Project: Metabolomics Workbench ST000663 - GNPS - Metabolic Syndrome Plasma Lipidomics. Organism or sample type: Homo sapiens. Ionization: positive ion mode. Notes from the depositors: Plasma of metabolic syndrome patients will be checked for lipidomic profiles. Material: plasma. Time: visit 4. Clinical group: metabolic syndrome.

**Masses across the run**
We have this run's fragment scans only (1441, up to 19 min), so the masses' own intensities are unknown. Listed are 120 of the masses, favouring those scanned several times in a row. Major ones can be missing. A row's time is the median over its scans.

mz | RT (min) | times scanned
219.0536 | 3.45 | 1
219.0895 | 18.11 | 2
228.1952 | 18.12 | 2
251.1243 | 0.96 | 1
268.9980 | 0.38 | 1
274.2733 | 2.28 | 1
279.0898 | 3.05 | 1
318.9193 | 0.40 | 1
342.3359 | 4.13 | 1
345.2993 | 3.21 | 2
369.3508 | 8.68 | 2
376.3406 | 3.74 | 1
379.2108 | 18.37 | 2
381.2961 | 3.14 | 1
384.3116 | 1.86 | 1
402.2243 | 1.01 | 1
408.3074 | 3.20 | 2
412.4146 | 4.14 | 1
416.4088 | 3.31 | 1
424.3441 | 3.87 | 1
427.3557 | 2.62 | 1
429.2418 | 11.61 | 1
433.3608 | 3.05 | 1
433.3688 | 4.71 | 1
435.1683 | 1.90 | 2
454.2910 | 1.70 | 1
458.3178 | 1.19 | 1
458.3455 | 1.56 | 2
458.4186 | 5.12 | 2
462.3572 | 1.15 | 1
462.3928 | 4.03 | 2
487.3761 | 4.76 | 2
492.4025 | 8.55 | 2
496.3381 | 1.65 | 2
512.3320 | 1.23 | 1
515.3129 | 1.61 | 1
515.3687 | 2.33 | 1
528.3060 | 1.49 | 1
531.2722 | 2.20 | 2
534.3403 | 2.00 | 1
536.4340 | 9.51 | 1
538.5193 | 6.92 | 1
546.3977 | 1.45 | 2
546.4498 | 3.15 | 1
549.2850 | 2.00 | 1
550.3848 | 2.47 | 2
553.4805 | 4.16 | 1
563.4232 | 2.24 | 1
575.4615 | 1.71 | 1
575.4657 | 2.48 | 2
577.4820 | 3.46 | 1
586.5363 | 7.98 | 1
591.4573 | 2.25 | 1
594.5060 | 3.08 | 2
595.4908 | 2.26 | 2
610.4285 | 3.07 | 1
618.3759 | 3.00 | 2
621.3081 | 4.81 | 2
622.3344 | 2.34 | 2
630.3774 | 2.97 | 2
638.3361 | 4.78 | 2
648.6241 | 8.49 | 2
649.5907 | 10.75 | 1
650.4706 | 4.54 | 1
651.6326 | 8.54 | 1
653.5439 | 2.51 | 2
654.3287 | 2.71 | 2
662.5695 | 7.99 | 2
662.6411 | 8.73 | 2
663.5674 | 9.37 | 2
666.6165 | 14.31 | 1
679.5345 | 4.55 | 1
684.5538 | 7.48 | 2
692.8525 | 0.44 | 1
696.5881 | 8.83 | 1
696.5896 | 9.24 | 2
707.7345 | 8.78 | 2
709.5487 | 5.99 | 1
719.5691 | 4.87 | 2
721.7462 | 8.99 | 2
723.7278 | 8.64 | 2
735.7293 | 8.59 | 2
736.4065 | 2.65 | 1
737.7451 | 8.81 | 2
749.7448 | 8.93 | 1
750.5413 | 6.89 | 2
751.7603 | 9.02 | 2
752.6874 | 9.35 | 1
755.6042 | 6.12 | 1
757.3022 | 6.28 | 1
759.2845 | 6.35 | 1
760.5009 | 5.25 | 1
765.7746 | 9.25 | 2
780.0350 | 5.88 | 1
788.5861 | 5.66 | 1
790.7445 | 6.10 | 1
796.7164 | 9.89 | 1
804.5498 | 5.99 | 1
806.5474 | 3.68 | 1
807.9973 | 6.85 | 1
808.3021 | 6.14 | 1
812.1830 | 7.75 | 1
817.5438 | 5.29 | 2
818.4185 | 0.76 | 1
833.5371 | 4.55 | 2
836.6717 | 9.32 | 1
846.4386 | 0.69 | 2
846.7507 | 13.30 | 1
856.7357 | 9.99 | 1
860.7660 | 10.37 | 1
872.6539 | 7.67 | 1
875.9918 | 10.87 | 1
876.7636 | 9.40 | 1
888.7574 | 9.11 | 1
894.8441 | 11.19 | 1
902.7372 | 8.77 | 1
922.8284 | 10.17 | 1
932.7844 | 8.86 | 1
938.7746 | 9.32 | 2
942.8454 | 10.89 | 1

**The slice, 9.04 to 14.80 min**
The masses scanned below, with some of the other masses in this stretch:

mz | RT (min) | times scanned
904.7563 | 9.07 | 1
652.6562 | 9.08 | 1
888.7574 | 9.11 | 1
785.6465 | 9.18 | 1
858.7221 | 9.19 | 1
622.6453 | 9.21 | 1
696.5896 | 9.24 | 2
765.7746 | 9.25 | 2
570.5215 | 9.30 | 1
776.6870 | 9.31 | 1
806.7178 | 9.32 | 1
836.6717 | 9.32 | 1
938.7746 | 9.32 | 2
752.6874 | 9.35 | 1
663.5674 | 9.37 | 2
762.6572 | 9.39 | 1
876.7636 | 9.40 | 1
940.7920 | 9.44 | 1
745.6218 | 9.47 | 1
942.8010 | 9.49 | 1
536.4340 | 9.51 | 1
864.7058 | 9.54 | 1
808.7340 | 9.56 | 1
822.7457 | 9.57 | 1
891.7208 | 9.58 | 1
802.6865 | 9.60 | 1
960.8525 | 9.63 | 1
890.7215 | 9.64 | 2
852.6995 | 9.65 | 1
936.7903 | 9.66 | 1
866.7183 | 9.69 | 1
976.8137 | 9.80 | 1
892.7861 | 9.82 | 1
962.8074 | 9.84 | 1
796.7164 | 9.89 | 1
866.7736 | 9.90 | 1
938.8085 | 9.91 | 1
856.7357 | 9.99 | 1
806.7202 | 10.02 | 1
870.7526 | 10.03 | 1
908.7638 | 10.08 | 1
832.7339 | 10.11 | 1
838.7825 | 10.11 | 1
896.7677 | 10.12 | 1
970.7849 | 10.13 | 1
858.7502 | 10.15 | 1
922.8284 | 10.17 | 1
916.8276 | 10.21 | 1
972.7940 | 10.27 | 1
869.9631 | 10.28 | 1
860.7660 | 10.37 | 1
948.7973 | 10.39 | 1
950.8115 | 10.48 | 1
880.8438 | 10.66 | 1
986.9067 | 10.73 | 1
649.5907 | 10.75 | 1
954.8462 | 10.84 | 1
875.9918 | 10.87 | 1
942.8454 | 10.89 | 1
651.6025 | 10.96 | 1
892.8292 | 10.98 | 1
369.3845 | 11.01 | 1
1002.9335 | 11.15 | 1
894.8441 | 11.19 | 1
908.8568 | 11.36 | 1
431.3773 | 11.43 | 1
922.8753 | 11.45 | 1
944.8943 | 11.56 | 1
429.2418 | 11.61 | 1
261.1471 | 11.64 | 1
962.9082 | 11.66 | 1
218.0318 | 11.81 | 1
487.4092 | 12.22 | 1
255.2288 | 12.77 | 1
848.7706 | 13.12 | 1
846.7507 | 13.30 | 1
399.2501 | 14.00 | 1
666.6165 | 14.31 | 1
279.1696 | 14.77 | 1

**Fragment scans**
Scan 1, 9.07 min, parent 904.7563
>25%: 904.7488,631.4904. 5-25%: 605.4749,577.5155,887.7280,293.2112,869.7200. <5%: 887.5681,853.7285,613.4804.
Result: Tentative: TG 52:4;O2 (C55H98O8, [M+NH4]+). Only the total of carbons and double bonds is known. Belongs to triacylglycerol.
Peak formulas, by exact mass:
- 904.7488 precursor
- 887.7280 C55H99O8+ (NH3 lost)
- 631.4904 C39H67O6+
- 605.4749 C37H65O6+
- 577.5155 C37H69O4+
- 293.2112 C18H29O3+

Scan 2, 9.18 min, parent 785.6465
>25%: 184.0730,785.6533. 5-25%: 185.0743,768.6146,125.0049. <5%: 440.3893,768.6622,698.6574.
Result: Lipid: SM 40:2;O2 (C45H89N2O6P, [M+H]+).
Peak formulas, by exact mass:
- 785.6533 precursor
- 184.0730 C5H15NO4P+

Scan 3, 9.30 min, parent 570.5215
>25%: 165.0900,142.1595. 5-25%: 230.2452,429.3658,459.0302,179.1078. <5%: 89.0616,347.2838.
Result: Ranked ion formulas (unconfirmed): C38H68NO2+ 0.78. If right, neutral C38H67NO2, [M+H]+. Assuming C38H68NO2+: fragment formulas: 179.1078 C11H15O2+, 165.0900 C10H13O2+, 142.1595 C9H20N+. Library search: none.

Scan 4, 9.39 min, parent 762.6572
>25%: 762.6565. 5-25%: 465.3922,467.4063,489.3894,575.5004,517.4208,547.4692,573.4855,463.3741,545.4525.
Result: Composition C47H88NO6+; not identified further. Confidence 1.00. Likely class: Glycerolipids.
Peak formulas, by exact mass:
- 762.6565 precursor
- 575.5004 C37H67O4+
- 573.4855 C37H65O4+
- 547.4692 C35H63O4+
- 545.4525 C35H61O4+
- 517.4208 C33H57O4+
- 467.4063 C29H55O4+
- 465.3922 C29H53O4+

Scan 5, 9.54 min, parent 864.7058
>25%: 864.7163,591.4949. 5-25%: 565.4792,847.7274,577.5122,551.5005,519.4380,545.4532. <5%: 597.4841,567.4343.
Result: Best ion formula, uncertain: C55H94NO6+.
Peak formulas, by exact mass:
- 864.7163 precursor
- 597.4841 C39H65O4+
- 591.4949 C37H67O5+
- 565.4792 C35H65O5+
- 551.5005 C35H67O4+
- 545.4532 C35H61O4+
- 519.4380 C33H59O4+

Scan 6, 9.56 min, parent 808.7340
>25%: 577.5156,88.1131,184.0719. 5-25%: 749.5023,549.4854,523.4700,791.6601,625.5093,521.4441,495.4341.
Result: Composition C50H98NO6+; not identified further. Confidence 0.96. Likely class: Glycerolipids.
Peak formulas, by exact mass:
- 577.5156 C37H69O4+
- 549.4854 C35H65O4+
- 523.4700 C33H63O4+

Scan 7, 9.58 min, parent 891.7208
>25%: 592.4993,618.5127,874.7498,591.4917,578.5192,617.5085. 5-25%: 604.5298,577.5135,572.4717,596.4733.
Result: Composition C57H96NO6+; not identified further. What was isolated is the M+1 isotope of that ion.

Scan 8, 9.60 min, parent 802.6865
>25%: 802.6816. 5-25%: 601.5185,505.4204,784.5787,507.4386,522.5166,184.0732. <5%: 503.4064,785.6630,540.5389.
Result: Level 4: C50H92NO6+.
Peak formulas, by exact mass:
- 802.6816 precursor
- 785.6630 C50H89O6+ (NH3 lost)
- 601.5185 C39H69O4+
- 522.5166 C38H66+•
- 507.4386 C32H59O4+
- 503.4064 C32H55O4+

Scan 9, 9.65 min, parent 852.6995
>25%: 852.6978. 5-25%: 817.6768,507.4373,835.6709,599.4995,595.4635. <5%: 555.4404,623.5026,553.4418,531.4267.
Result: The ion is best explained as C54H94NO6+.
Peak formulas, by exact mass:
- 852.6978 precursor
- 623.5026 C41H67O4+
- 599.4995 C39H67O4+
- 555.4404 C36H59O4+
- 553.4418 C33H61O6+
- 531.4267 C33H57NO4+•
- 507.4373 C32H59O4+

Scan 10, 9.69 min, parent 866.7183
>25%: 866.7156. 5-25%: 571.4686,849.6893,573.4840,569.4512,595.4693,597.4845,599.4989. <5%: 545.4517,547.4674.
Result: Composition C55H96NO6+; not identified further. Confidence 0.99. Likely class: Glycerolipids.
Peak formulas, by exact mass:
- 866.7156 precursor
- 599.4989 C39H67O4+
- 597.4845 C39H65O4+
- 595.4693 C39H63O4+
- 573.4840 C37H65O4+
- 571.4686 C37H63O4+
- 547.4674 C35H63O4+

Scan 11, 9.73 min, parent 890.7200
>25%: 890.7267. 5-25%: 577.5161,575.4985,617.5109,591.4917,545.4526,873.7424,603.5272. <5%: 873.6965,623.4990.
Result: Best ion formula, uncertain: C57H96NO6+.
Peak formulas, by exact mass:
- 890.7267 precursor
- 873.6965 C57H93O6+ (NH3 lost)
- 623.4990 C41H67O4+
- 617.5109 C39H69O5+
- 577.5161 C37H69O4+
- 575.4985 C37H67O4+
- 545.4526 C35H61O4+

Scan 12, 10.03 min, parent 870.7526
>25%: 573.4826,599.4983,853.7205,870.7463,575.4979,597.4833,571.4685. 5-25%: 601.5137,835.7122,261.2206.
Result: Composition C55H100NO6+; not identified further.

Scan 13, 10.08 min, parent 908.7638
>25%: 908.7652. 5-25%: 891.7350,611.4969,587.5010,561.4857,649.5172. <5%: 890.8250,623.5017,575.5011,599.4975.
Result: Composition C58H102NO6+; not identified further. Confidence 0.97. Likely class: Glycerolipids.
Peak formulas, by exact mass:
- 908.7652 precursor
- 649.5172 C43H69O4+
- 623.5017 C41H67O4+
- 587.5010 C38H67O4+
- 575.5011 C37H67O4+
- 561.4857 C36H65O4+

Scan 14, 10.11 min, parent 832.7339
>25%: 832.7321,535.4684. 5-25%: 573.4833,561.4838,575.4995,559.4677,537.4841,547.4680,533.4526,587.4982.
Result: Composition C52H98NO6+; not identified further. Confidence 1.00. Likely class: Glycerolipids.
Peak formulas, by exact mass:
- 832.7321 precursor
- 575.4995 C37H67O4+
- 573.4833 C37H65O4+
- 561.4838 C36H65O4+
- 559.4677 C36H63O4+
- 547.4680 C35H63O4+
- 537.4841 C34H65O4+
- 535.4684 C34H63O4+
- 533.4526 C34H61O4+

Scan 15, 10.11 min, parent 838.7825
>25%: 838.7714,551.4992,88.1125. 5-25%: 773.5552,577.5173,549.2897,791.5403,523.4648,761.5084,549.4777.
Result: Composition C52H104NO6+; not identified further. Confidence 0.99. Likely class: Glycerolipids.
Peak formulas, by exact mass:
- 551.4992 C35H67O4+

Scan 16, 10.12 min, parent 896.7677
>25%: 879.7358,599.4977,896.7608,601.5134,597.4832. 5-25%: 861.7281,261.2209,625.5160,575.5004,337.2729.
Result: Precursor ion composition C57H102NO6+; no structure assigned.
Peak formulas, by exact mass:
- 896.7608 precursor
- 861.7281 C57H97O5+ (H2O + NH3 lost)
- 625.5160 C41H69O4+
- 597.4832 C39H65O4+
- 575.5004 C37H67O4+
- 337.2729 C21H37O3+
- 261.2209 C18H29O+

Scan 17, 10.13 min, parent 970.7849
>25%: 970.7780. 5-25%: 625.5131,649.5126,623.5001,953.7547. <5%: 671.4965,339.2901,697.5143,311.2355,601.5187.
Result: Level 3: TG 60:11 | C63H100O6 | [M+NH4]+. Only the total of carbons and double bonds is known.
Peak formulas, by exact mass:
- 970.7780 precursor
- 953.7547 C63H101O6+ (NH3 lost)
- 697.5143 C47H69O4+
- 623.5001 C41H67O4+
- 601.5187 C39H69O4+
- 339.2901 C21H39O3+
- 311.2355 C22H31O+

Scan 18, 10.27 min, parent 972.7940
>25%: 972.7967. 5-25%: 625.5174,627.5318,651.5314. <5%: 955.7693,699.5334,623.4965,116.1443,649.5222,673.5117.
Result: Best ion formula, uncertain: C63H106NO6+. Confidence 0.89.
Peak formulas, by exact mass:
- 972.7967 precursor
- 955.7693 C63H103O6+ (NH3 lost)
- 699.5334 C47H71O4+
- 651.5314 C43H71O4+
- 649.5222 C43H69O4+
- 627.5318 C41H71O4+
- 625.5174 C41H69O4+

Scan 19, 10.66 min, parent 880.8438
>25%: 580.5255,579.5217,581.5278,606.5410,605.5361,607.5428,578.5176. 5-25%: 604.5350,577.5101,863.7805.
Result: Best ion formula, uncertain: C56H112NO5+. What was isolated is the M+2 isotope of that ion.

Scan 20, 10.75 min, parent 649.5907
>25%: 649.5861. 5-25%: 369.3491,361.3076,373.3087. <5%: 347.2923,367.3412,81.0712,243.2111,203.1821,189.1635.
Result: A weak lead: CE 18:2, C45H76O2, [M+H]+. Confidence 0.55.
Peak formulas, by exact mass:
- 649.5861 precursor
- 373.3087 C25H41O2+
- 369.3491 C27H45+
- 361.3076 C24H41O2+
- 347.2923 C23H39O2+
- 243.2111 C18H27+
- 189.1635 C14H21+

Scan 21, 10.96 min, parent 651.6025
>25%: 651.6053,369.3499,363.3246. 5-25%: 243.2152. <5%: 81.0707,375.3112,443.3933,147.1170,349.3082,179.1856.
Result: A weak lead: CE 18:1, C45H78O2, [M+H]+. Confidence 0.58.
Peak formulas, by exact mass:
- 651.6053 precursor
- 369.3499 C27H45+
- 363.3246 C24H43O2+
- 349.3082 C23H41O2+
- 147.1170 C11H15+
- 81.0707 C6H9+

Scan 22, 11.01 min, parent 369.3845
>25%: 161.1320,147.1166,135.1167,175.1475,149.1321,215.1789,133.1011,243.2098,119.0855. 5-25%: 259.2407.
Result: Fragments with one fitting formula: 161.1320 C12H17+, 149.1321 C11H17+, 147.1166 C11H15+, 135.1167 C10H15+, 133.1011 C10H13+, 119.0855 C9H11+. Formula: undetermined. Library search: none.

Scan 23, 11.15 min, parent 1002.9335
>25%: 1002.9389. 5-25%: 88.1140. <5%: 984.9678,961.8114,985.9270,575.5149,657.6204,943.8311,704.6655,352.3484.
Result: Best ion formula, uncertain: C64H124NO6+. A better scan would help confirm this.

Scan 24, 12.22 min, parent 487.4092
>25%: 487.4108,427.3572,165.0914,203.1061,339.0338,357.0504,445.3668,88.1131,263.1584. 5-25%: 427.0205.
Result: Best ion formula, uncertain: C32H55O3+. A better scan would help confirm this.

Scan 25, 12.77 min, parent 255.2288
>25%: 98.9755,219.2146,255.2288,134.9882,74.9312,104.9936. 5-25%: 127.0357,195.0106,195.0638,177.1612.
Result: Formula: undetermined. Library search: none.

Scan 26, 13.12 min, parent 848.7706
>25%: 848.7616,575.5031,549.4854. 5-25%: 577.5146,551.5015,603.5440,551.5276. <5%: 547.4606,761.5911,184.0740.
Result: [M+NH4]+ of TG 50:2, C53H98O6 (rule-based lipid annotation).
Peak formulas, by exact mass:
- 848.7616 precursor
- 577.5146 C37H69O4+
- 575.5031 C37H67O4+
- 551.5015 C35H67O4+
- 549.4854 C35H65O4+

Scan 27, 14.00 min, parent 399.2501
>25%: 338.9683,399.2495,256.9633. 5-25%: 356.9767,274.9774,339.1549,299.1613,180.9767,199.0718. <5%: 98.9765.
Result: Best ion formula, uncertain: C18H40O7P+. Some main peaks are unassigned, so the spectrum may be mixed.

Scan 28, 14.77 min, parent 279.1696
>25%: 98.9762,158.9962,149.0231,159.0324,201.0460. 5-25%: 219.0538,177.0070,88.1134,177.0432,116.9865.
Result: Best ion formula, uncertain: C15H23N2O3+. This spectrum alone may not be enough to confirm it. Some main peaks are unassigned, so the spectrum may be mixed.

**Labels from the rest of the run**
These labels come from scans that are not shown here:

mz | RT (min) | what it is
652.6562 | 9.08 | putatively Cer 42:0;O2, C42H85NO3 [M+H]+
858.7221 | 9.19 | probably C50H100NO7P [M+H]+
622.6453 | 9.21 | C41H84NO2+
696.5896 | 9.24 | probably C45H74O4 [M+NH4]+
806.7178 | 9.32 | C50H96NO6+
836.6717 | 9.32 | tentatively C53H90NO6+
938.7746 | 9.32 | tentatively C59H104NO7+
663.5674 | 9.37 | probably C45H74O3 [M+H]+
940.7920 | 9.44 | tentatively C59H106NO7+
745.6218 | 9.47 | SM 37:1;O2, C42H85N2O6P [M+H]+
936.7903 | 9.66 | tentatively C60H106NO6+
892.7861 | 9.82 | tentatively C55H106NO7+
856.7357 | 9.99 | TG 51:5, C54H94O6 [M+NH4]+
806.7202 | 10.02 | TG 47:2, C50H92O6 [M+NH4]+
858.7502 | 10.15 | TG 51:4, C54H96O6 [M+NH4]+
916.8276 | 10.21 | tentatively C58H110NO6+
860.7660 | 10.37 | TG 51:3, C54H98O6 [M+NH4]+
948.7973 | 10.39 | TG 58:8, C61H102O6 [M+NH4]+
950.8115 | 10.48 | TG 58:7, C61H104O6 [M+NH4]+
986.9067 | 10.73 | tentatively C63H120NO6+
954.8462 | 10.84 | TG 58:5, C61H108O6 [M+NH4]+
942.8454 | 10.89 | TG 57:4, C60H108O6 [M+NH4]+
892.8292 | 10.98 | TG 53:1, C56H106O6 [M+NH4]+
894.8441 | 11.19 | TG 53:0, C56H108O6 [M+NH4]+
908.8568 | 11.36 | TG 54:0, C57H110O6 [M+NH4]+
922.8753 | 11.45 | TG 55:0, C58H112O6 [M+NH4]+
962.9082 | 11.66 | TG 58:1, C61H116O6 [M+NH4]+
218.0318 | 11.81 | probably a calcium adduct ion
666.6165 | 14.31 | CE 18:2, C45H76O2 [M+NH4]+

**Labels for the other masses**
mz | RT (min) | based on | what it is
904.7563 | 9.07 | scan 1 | tentatively TG 52:4;O2 or an isomer, C55H98O8 [M+NH4]+
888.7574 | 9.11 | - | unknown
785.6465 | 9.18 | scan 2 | SM 40:2;O2, C45H89N2O6P [M+H]+
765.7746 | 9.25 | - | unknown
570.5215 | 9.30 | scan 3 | unknown
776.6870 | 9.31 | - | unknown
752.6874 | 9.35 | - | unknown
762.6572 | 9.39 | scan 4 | C47H88NO6+
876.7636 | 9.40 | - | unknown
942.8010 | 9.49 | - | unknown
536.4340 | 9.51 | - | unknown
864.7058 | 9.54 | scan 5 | tentatively C55H94NO6+
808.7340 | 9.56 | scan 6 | C50H98NO6+
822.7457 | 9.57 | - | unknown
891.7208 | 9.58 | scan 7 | perhaps an isotope peak of C57H96NO6+
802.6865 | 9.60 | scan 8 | C50H92NO6+
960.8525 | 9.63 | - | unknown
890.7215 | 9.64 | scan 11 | tentatively C57H96NO6+
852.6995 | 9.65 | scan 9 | C54H94NO6+
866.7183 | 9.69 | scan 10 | C55H96NO6+
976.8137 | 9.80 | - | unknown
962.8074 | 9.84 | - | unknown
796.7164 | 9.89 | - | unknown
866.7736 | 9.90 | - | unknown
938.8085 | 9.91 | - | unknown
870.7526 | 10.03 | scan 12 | probably C55H100NO6+
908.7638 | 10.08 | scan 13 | C58H102NO6+
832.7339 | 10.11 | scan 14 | C52H98NO6+
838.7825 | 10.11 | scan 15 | C52H104NO6+
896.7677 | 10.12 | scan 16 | C57H102NO6+
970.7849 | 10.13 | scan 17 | TG 60:11, C63H100O6 [M+NH4]+
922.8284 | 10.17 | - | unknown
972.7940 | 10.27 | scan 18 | tentatively C63H106NO6+
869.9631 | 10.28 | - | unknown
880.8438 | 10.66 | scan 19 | perhaps an isotope peak of C56H112NO5+
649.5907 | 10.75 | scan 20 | tentatively CE 18:2, C45H76O2 [M+H]+
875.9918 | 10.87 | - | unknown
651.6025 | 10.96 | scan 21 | tentatively CE 18:1, C45H78O2 [M+H]+
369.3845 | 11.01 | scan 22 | unknown
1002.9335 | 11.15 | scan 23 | tentatively C64H124NO6+
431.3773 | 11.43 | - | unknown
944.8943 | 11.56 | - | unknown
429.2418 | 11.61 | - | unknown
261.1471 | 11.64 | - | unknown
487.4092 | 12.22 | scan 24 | tentatively C32H55O3+
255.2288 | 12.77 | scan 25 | unknown
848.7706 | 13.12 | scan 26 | TG 50:2, C53H98O6 [M+NH4]+
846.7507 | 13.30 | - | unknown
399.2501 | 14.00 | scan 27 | tentatively C18H40O7P+ (the spectrum may be mixed)
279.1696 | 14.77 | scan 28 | tentatively C15H23N2O3+ (the spectrum may be mixed)